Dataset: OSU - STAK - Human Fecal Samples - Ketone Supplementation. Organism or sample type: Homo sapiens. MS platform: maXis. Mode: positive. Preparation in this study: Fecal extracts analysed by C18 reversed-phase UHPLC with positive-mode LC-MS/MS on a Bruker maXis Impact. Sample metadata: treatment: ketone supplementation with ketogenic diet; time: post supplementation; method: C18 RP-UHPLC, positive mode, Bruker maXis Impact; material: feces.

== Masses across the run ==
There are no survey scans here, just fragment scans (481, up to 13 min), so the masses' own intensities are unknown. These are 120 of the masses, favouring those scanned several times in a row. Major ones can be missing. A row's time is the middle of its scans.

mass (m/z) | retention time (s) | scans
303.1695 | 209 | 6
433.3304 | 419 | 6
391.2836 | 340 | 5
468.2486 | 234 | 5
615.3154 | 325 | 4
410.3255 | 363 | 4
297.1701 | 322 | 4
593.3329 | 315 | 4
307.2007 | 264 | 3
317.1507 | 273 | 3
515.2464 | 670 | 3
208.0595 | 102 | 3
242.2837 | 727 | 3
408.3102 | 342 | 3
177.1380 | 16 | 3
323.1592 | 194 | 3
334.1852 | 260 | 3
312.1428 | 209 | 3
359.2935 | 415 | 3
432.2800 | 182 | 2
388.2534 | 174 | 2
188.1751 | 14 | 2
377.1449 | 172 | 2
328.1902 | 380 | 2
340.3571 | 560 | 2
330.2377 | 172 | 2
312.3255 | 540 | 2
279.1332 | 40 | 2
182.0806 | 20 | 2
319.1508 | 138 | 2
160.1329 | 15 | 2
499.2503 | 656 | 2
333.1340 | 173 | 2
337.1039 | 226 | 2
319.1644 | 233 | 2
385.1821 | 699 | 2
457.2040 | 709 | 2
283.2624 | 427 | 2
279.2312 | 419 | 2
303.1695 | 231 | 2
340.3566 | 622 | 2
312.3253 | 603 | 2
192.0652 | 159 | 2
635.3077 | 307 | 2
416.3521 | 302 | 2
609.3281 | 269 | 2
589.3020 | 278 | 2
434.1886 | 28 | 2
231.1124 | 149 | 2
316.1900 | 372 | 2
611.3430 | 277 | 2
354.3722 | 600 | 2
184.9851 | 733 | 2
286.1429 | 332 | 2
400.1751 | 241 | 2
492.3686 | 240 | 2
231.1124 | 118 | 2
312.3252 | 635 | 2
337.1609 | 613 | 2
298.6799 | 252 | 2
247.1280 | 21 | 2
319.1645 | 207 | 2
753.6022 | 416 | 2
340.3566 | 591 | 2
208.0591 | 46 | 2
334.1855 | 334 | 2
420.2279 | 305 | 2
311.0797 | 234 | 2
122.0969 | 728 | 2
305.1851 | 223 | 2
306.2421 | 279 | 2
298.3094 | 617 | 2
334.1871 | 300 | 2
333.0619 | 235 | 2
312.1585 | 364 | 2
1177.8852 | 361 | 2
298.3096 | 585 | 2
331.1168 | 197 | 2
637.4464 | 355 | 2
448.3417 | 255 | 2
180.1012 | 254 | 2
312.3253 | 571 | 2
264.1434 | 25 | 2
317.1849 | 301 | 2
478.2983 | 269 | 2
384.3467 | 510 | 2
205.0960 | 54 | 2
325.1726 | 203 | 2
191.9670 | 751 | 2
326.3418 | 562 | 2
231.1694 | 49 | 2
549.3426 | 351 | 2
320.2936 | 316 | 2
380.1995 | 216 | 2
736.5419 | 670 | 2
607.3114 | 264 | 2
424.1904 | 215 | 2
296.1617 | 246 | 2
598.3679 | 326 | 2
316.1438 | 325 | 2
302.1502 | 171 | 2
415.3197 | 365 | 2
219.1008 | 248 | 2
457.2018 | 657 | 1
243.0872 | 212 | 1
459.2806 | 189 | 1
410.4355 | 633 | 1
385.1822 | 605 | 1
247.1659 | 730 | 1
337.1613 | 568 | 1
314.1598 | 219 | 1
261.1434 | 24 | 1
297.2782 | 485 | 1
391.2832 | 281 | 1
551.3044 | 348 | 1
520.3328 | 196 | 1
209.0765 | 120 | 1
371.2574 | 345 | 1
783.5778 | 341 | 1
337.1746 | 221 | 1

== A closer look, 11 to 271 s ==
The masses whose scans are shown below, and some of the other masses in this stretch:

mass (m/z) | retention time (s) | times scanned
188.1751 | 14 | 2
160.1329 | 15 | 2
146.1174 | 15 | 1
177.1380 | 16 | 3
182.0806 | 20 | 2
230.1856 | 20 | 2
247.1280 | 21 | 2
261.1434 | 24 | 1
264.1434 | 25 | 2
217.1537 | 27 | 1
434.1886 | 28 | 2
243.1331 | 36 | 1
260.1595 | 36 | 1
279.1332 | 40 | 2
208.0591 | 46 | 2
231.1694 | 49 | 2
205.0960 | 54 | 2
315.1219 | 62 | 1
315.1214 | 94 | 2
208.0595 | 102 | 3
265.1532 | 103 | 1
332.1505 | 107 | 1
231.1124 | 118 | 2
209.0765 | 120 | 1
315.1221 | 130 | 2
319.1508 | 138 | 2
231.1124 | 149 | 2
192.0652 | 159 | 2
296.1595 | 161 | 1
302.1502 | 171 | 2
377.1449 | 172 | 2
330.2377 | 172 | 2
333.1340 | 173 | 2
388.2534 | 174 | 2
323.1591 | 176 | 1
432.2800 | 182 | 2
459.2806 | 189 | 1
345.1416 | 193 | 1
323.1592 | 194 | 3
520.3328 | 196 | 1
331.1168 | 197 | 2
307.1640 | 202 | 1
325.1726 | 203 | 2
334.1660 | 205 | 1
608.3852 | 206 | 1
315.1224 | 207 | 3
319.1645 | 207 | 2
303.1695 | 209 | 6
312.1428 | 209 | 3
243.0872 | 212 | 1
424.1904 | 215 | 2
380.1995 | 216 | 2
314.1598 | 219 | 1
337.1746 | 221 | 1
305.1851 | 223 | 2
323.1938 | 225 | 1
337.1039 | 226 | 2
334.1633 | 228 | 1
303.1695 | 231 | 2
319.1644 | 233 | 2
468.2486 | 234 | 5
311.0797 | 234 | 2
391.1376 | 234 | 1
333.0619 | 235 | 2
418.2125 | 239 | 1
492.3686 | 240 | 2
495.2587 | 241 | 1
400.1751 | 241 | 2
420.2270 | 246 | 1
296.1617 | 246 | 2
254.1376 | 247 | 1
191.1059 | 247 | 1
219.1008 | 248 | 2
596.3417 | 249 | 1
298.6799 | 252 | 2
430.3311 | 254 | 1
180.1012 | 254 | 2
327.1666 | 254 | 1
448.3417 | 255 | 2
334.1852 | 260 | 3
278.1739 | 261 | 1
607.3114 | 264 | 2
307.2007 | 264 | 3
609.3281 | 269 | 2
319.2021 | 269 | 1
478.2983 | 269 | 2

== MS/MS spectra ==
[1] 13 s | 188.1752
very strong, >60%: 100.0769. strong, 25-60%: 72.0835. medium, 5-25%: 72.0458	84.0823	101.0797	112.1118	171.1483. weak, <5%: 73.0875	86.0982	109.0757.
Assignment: Composition C9H22N3O+; not identified further. This scan alone may not settle the call.

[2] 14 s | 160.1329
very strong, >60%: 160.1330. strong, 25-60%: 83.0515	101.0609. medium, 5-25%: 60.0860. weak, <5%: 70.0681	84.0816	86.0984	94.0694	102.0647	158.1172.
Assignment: Composition C8H18NO2+; not identified further. This scan alone may not settle the call.

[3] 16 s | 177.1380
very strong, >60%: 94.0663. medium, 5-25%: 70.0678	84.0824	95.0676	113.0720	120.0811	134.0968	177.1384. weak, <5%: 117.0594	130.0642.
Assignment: Ion formula probably C11H17N2+. This scan alone may not settle the call.

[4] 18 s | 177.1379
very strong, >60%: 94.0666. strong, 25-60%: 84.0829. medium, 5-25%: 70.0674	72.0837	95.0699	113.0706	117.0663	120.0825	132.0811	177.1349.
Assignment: Ion formula probably C11H17N2+. This scan alone may not settle the call.

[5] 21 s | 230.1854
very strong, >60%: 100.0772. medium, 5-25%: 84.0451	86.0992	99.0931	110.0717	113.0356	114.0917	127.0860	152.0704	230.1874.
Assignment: Ion formula probably C11H24N3O2+.

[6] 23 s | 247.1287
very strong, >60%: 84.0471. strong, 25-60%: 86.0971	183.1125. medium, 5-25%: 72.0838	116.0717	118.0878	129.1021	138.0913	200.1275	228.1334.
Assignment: Composition C10H19N2O5+; not identified further. This scan alone may not settle the call. Some main peaks are unassigned, so the spectrum may be mixed.

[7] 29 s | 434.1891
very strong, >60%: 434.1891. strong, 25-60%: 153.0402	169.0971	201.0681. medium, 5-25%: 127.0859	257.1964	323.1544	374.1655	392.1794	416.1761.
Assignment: Neutral losses: C2H2O to 392.1794. By mass alone: 169.0971 C8H13N2O2+. No formula scored well. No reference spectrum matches.

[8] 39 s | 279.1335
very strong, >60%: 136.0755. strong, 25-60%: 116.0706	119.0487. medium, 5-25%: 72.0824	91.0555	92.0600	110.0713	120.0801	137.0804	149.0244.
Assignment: [M+H]+ of C14H18N2O4; probably tyrosyl-proline, NC(Cc1ccc(O)cc1)C(=O)N1CCCC1C(=O)O or a near isomer. Class: Carboxylic acids and derivatives. This scan alone may not settle the call.
Fragment ions: 116.0706 = C5H10NO2+; 119.0487 = C8H7O+; 120.0801 = C8H10N+; 136.0755 = C8H10NO+

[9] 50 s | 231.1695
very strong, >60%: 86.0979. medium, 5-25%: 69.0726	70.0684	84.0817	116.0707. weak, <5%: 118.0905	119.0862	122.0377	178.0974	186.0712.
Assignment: Composition C11H23N2O3+; not identified further. This scan alone may not settle the call. Some main peaks are unassigned, so the spectrum may be mixed.

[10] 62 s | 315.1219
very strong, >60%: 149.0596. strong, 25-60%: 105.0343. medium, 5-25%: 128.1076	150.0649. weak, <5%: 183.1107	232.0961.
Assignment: [M+H]+ of C18H18O5, probably Diethylene glycol dibenzoate, O=C(OCCOCCOC(=O)c1ccccc1)c1ccccc1. This scan alone may not settle the call.
Possible structures for C18H18O5 [M+H]+ (probability): Diethylene glycol dibenzoate, O=C(OCCOCCOC(=O)c1ccccc1)c1ccccc1, p=87%; none of these, p=13%
Fragment ions: 105.0343 = C7H5O+ benzoyl; 149.0596 = C9H9O2+ (piece *CCOC(=O)c1ccccc1)

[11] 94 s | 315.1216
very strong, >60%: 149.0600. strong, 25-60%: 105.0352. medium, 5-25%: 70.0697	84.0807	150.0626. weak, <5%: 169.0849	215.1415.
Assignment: [M+H]+ of C18H18O5, probably Diethylene glycol dibenzoate, O=C(OCCOCCOC(=O)c1ccccc1)c1ccccc1. This scan alone may not settle the call.
Possible structures for C18H18O5 [M+H]+ (probability): Diethylene glycol dibenzoate, O=C(OCCOCCOC(=O)c1ccccc1)c1ccccc1, p=83%; none of these, p=17%
Fragment ions: 149.0600 = C9H9O2+ (piece *CCOC(=O)c1ccccc1)

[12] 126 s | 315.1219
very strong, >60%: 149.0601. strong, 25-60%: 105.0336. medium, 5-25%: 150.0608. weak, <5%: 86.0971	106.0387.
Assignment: [M+H]+ of C18H18O5, probably Diethylene glycol dibenzoate, O=C(OCCOCCOC(=O)c1ccccc1)c1ccccc1.
Possible structures for C18H18O5 [M+H]+ (probability): Diethylene glycol dibenzoate, O=C(OCCOCCOC(=O)c1ccccc1)c1ccccc1, p=84%; none of these, p=16%
Fragment ions: 105.0336 = C7H5O+ benzoyl; 149.0601 = C9H9O2+ (piece *CCOC(=O)c1ccccc1)

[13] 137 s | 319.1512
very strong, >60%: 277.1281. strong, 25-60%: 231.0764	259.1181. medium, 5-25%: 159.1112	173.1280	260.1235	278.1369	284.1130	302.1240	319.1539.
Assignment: Ion formula probably C14H19N6O3+.
Fragment ions: 231.0764 = C12H11N2O3+ (loss of C2H8N4); 259.1181 = C13H15N4O2+ (loss of CH4N2O); 277.1281 = C13H17N4O3+ (loss of CH2N2); 284.1130 = C14H14N5O2+ (loss of H2O + NH3); 302.1240 = C14H16N5O3+ (loss of NH3); 319.1539 = precursor

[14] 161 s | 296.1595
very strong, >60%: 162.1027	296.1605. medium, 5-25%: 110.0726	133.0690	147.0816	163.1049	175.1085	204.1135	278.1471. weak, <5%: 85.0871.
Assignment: Ranked ion formulas (unconfirmed): C14H22N3O4+, score 0.72. The first would be C14H21N3O4 as [M+H]+. Under C14H22N3O4+: assigned ions: 204.1135 C11H14N3O+, 175.1085 C7H15N2O3+, 162.1027 C9H12N3+. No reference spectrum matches.

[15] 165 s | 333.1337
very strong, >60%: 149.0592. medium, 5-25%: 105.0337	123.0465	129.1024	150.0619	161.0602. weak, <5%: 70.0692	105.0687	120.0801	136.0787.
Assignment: Ion formula probably C18H21O6+. This ion alone may not settle the call.
Fragment ions: 105.0337 = C7H5O+; 149.0592 = C9H9O2+; 161.0602 = C10H9O2+

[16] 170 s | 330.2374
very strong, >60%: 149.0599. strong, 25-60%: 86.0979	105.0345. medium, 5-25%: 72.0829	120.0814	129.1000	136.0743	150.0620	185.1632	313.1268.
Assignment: Composition C16H32N3O4+; not identified further. This scan alone may not settle the call.

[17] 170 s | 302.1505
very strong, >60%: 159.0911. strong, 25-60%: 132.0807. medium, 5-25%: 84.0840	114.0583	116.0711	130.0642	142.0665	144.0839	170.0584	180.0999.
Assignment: [M+H]+ of C16H19N3O3; probably trp-pro, NC(Cc1c[nH]c2ccccc12)C(=O)N1CCCC1C(=O)O or a near isomer.
Fragment ions: 116.0711 = C5H10NO2+; 130.0642 = C9H8N+; 132.0807 = C9H10N+; 159.0911 = C10H11N2+

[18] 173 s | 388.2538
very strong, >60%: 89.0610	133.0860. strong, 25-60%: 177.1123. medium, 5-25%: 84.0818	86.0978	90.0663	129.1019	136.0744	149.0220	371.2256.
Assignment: Composition C16H38NO9+; not identified further. Class: Organooxygen compounds. This scan alone may not settle the call.
Fragment ions: 133.0860 = C6H13O3+; 177.1123 = C8H17O4+; 371.2256 = C16H35O9+ (loss of NH3)

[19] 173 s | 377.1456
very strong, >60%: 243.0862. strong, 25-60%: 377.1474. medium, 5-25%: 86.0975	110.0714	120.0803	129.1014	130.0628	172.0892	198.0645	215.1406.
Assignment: [M+H]+ of C17H20N4O6; best candidate, uncertain: Riboflavin, Cc1cc2nc3c(=O)[nH]c(=O)nc-3n(CC(O)C(O)C(O)CO)c2cc1C. Class: Pteridines and derivatives.
Possible structures for C17H20N4O6 [M+H]+ (probability): Riboflavin, Cc1cc2nc3c(=O)[nH]c(=O)nc-3n(CC(O)C(O)C(O)CO)c2cc1C, p=58%; Cc1ccc2c(nc3c(=O)[nH]c(=O)nc-3n2CC(O)C(O)C(O)CO)c1C, p=8%; none of these, p=34%
Fragment ions: 110.0714 = C5H8N3+; 120.0803 = C8H10N+; 129.1014 = C6H13N2O+; 377.1474 = precursor

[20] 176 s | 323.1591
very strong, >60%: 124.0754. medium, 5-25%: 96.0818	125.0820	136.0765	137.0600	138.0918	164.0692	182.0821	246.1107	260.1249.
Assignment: Ion formula probably C16H23N2O5+. This scan alone may not settle the call.
Fragment ions: 124.0754 = C7H10NO+; 136.0765 = C8H10NO+; 137.0600 = C8H9O2+; 138.0918 = C8H12NO+

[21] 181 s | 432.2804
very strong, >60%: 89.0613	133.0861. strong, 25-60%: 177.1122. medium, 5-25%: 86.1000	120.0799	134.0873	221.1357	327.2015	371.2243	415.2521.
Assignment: [M+NH4]+ of C18H38O10; best candidate, uncertain: Nonaethylene glycol, OCCOCCOCCOCCOCCOCCOCCOCCOCCO. This ion alone may not settle the call.
Fragment ions: 133.0861 = C6H13O3+; 177.1122 = C8H17O4+; 327.2015 = C14H31O8+; 415.2521 = C18H39O10+ (loss of NH3)

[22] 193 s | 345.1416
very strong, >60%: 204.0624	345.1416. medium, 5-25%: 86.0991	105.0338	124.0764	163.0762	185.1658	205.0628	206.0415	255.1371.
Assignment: Ranked ion formulas (unconfirmed): C19H19F2N2O2+, score 0.58. The first would be C19H18F2N2O2 as [M+H]+. Under C19H19F2N2O2+: peaks explained: 255.1371 C17H19O2+, 206.0415 C11H6F2NO+, 204.0624 C12H8F2N+. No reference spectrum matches.

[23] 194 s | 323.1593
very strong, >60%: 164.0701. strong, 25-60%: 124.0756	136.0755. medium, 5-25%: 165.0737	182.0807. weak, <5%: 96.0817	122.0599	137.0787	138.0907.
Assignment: Ion formula probably C16H23N2O5+.
Fragment ions: 124.0756 = C7H10NO+; 136.0755 = C8H10NO+; 164.0701 = C9H10NO2+; 182.0807 = C9H12NO3+

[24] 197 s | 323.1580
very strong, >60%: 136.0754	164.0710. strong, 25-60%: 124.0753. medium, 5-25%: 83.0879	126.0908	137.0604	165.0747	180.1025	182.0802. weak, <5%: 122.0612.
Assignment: Ion formula probably C16H23N2O5+.
Fragment ions: 124.0753 = C7H10NO+; 126.0908 = C7H12NO+; 136.0754 = C8H10NO+; 137.0604 = C8H9O2+; 164.0710 = C9H10NO2+; 180.1025 = C10H14NO2+; 182.0802 = C9H12NO3+

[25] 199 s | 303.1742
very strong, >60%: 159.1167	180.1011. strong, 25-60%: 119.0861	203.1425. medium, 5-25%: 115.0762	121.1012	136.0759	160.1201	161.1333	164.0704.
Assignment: By mass alone: 159.1167 C12H15+, 121.1012 C9H13+, 119.0861 C9H11+. No formula scored well. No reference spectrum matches.

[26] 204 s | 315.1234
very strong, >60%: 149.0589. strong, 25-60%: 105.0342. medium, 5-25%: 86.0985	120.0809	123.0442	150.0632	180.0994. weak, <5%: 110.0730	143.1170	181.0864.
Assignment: [M+H]+ of C18H18O5, probably Diethylene glycol dibenzoate, O=C(OCCOCCOC(=O)c1ccccc1)c1ccccc1.
Possible structures for C18H18O5 [M+H]+ (probability): Diethylene glycol dibenzoate, O=C(OCCOCCOC(=O)c1ccccc1)c1ccccc1, p=81%; none of these, p=19%
Fragment ions: 105.0342 = C7H5O+ benzoyl; 123.0442 = C7H7O2+ (piece *OC(=O)c1ccccc1); 149.0589 = C9H9O2+ (piece *CCOC(=O)c1ccccc1); 181.0864 = C10H13O3+ (piece *COCCOC(=O)c1ccccc1)

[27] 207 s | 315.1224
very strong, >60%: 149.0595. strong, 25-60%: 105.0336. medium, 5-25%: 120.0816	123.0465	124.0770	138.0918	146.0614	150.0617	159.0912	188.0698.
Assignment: Tentatively Diethylene glycol dibenzoate, O=C(OCCOCCOC(=O)c1ccccc1)c1ccccc1 or a related isomer (C18H18O5, [M+H]+). This scan alone may not settle the call.
Possible structures for C18H18O5 [M+H]+ (probability): Diethylene glycol dibenzoate, O=C(OCCOCCOC(=O)c1ccccc1)c1ccccc1, p=38%; none of these, p=62%
Fragment ions: 105.0336 = C7H5O+; 149.0595 = C9H9O2+

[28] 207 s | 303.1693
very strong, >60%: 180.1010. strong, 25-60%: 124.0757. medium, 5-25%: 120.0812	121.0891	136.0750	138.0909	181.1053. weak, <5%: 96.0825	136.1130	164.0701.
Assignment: Ion formula probably C17H23N2O3+.
Fragment ions: 120.0812 = C8H10N+; 124.0757 = C7H10NO+; 136.0750 = C8H10NO+; 138.0909 = C8H12NO+; 164.0701 = C9H10NO2+; 180.1010 = C10H14NO2+

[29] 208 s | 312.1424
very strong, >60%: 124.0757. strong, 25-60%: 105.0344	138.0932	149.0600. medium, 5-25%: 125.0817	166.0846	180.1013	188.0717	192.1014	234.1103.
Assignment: Neutral losses: C5H8O4 to 180.1013, C6H10O4 to 166.0846. By mass alone: 124.0757 C7H10NO+. No formula scored well. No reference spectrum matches.

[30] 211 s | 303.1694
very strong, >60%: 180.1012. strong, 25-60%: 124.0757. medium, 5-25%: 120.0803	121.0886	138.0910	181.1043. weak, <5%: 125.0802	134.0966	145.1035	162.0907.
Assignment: Ion formula probably C17H23N2O3+.
Fragment ions: 120.0803 = C8H10N+; 121.0886 = C8H11N+•; 124.0757 = C7H10NO+; 138.0910 = C8H12NO+; 180.1012 = C10H14NO2+

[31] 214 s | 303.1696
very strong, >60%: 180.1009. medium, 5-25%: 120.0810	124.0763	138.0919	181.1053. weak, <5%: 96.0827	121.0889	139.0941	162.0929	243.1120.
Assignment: Ion formula probably C17H23N2O3+.
Fragment ions: 120.0810 = C8H10N+; 124.0763 = C7H10NO+; 138.0919 = C8H12NO+; 180.1009 = C10H14NO2+; 243.1120 = C14H15N2O2+ (loss of C3H8O)

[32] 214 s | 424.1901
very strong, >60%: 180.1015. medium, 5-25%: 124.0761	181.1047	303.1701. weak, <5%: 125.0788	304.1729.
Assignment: By mass alone: 124.0761 C7H10NO+. Ranked ion formulas (unconfirmed): C20H30N3O5S+, score 0.11. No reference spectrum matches.

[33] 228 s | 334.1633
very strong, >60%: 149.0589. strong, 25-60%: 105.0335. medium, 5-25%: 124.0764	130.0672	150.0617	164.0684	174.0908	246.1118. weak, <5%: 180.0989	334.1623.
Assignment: Ion formula probably C18H24NO5+. This ion alone may not settle the call.
Fragment ions: 105.0335 = C7H5O+; 124.0764 = C7H10NO+; 149.0589 = C9H9O2+; 174.0908 = C11H12NO+; 246.1118 = C14H16NO3+ (loss of C4H8O2); 334.1623 = precursor

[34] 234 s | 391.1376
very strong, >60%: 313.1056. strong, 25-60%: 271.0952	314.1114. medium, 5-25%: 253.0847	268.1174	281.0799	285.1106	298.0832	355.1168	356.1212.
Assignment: Likely formula C20H22O8 ([M+H]+, ion C20H23O8+).
Possible structures for C20H22O8 [M+H]+ (probability): COc1cc(CCC(=O)O)cc(-c2cc(CCC(=O)O)cc(OC)c2O)c1O, p=30%; COc1ccc(-c2c(CCC(=O)O)cc(OC)c(OC)c2OC)c(C(=O)O)c1, p=4%; none of these, p=66%
Fragment ions: 253.0847 = C16H13O3+; 271.0952 = C16H15O4+; 281.0799 = C17H13O4+; 285.1106 = C17H17O4+; 313.1056 = C18H17O5+ (loss of C2H6O3); 355.1168 = C20H19O6+ (loss of 2 H2O)

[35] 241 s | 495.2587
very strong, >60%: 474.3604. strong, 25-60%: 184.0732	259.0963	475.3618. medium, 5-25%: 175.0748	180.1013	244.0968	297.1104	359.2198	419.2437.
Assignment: No formula scored well. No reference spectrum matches.

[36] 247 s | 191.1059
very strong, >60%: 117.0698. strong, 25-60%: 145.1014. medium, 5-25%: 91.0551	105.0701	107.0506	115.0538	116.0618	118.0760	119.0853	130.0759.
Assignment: Likely formula C12H14O2 ([M+H]+, ion C12H15O2+).
Fragment ions: 91.0551 = C7H7+; 105.0701 = C8H9+ (loss of C4H6O2); 115.0538 = C9H7+ (loss of C3H8O2); 117.0698 = C9H9+ (loss of C3H6O2); 119.0853 = C9H11+ (loss of C3H4O2); 145.1014 = C11H13+ (loss of CH2O2)

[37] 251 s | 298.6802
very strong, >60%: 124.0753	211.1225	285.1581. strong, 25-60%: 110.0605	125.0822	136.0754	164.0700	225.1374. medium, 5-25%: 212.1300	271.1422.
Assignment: No formula scored well. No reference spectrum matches.

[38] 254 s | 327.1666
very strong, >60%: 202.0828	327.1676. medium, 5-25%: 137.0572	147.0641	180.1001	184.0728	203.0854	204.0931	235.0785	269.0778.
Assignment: Ion formula probably C17H24N2NaO3+.
Fragment ions: 137.0572 = C6H10NaO2+; 180.1001 = C8H15NNaO2+; 202.0828 = C10H13NNaO2+; 327.1676 = precursor

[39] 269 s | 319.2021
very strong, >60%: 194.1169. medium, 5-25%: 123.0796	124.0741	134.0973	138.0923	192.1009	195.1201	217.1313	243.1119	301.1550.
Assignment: Ranked ion formulas (unconfirmed): C18H27N2O3+, score 0.13. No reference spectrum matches.

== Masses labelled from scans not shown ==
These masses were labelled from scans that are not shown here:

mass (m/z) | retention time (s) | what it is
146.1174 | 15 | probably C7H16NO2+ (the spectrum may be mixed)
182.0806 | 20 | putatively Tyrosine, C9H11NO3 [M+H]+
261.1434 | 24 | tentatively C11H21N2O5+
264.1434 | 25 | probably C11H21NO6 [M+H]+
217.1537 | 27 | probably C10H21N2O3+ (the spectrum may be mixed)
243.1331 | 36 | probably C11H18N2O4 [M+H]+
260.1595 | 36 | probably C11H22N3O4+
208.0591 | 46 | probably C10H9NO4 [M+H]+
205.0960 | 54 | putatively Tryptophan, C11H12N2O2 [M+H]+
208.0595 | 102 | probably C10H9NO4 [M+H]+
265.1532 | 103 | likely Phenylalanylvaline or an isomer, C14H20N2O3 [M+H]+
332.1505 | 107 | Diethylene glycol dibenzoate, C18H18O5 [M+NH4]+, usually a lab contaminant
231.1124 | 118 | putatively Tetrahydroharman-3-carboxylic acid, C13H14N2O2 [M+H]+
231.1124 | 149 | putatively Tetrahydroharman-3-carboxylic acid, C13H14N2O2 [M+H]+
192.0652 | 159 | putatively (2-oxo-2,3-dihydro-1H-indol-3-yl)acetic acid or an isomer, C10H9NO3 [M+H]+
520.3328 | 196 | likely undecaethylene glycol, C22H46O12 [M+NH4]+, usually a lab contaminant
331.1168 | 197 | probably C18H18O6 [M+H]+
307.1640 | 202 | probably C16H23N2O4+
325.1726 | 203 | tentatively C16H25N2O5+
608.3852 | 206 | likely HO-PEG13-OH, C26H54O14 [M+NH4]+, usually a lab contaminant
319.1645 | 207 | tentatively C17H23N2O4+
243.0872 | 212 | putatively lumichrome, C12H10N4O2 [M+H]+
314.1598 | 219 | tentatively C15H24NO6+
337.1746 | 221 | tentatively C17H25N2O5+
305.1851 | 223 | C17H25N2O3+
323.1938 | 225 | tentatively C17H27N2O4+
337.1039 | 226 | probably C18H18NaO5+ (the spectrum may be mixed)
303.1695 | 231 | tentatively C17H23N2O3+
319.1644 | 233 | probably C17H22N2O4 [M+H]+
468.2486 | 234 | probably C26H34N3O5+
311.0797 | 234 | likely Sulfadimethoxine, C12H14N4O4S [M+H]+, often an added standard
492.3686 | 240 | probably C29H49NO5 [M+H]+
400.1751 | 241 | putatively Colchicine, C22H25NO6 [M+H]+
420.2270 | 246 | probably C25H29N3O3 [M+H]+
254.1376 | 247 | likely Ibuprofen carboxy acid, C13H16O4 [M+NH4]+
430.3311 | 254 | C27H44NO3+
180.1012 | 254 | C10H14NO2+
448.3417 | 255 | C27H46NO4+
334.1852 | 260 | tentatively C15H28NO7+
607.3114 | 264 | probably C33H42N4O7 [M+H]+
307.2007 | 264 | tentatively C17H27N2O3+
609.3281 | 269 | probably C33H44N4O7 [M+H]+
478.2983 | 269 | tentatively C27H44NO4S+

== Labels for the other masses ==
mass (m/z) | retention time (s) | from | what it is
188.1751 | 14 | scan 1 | probably C9H22N3O+
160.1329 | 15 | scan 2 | probably C8H18NO2+
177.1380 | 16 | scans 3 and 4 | tentatively C11H17N2+
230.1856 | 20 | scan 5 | tentatively C11H24N3O2+
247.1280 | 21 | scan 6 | probably C10H19N2O5+ (the spectrum may be mixed)
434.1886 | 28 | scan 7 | not assigned
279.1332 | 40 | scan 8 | likely tyrosyl-proline or an isomer, C14H18N2O4 [M+H]+
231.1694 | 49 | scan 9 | probably C11H23N2O3+ (the spectrum may be mixed)
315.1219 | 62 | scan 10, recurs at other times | likely Diethylene glycol dibenzoate, C18H18O5 [M+H]+, usually a lab contaminant (perhaps background, or a peak's tail)
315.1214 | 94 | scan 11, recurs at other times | likely Diethylene glycol dibenzoate, C18H18O5 [M+H]+, usually a lab contaminant (perhaps background, or a peak's tail)
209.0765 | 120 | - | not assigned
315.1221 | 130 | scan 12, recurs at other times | likely Diethylene glycol dibenzoate, C18H18O5 [M+H]+, usually a lab contaminant (perhaps background, or a peak's tail)
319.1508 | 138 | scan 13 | tentatively C14H19N6O3+
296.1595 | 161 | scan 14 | not assigned
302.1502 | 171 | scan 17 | likely trp-pro or an isomer, C16H19N3O3 [M+H]+
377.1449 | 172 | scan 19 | tentatively Riboflavin, C17H20N4O6 [M+H]+
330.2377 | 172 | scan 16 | probably C16H32N3O4+
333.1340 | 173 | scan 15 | tentatively C18H21O6+
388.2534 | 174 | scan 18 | probably C16H38NO9+
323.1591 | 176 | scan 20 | tentatively C16H23N2O5+
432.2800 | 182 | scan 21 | tentatively Nonaethylene glycol, C18H38O10 [M+NH4]+, usually a lab contaminant
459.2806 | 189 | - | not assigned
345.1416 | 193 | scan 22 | not assigned
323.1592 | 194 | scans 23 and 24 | tentatively C16H23N2O5+
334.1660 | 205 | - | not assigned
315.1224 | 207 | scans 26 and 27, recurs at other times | likely Diethylene glycol dibenzoate, C18H18O5 [M+H]+, usually a lab contaminant (perhaps background, or a peak's tail)
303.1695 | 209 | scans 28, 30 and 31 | tentatively C17H23N2O3+
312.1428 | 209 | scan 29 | not assigned
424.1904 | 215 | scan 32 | not assigned
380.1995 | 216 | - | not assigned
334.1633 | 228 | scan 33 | tentatively C18H24NO5+
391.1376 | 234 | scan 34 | probably C20H22O8 [M+H]+
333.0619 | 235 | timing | probably [M+Na]+ of the molecule that gives 311.0797 (likely Sulfadimethoxine), often an added standard
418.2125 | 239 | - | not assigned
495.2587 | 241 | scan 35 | not assigned
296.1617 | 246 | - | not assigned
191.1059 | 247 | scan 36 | probably C12H14O2 [M+H]+
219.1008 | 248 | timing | probably [M+H-H2O]+ of the molecule that gives 254.1376 (likely Ibuprofen carboxy acid)
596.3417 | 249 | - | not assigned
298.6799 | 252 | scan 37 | not assigned
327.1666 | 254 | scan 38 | tentatively C17H24N2NaO3+
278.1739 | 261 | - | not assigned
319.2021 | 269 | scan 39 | not assigned

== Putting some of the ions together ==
- At 234 s, 2 masses probably come from one molecule, likely Sulfadimethoxine (C12H14N4O4S), often an added standard: 311.0797 [M+H]+ and 333.0619 [M+Na]+.
- At 247 s, 2 masses probably come from one molecule, likely Ibuprofen carboxy acid (C13H16O4): 254.1376 [M+NH4]+ and 219.1008 [M+H-H2O]+.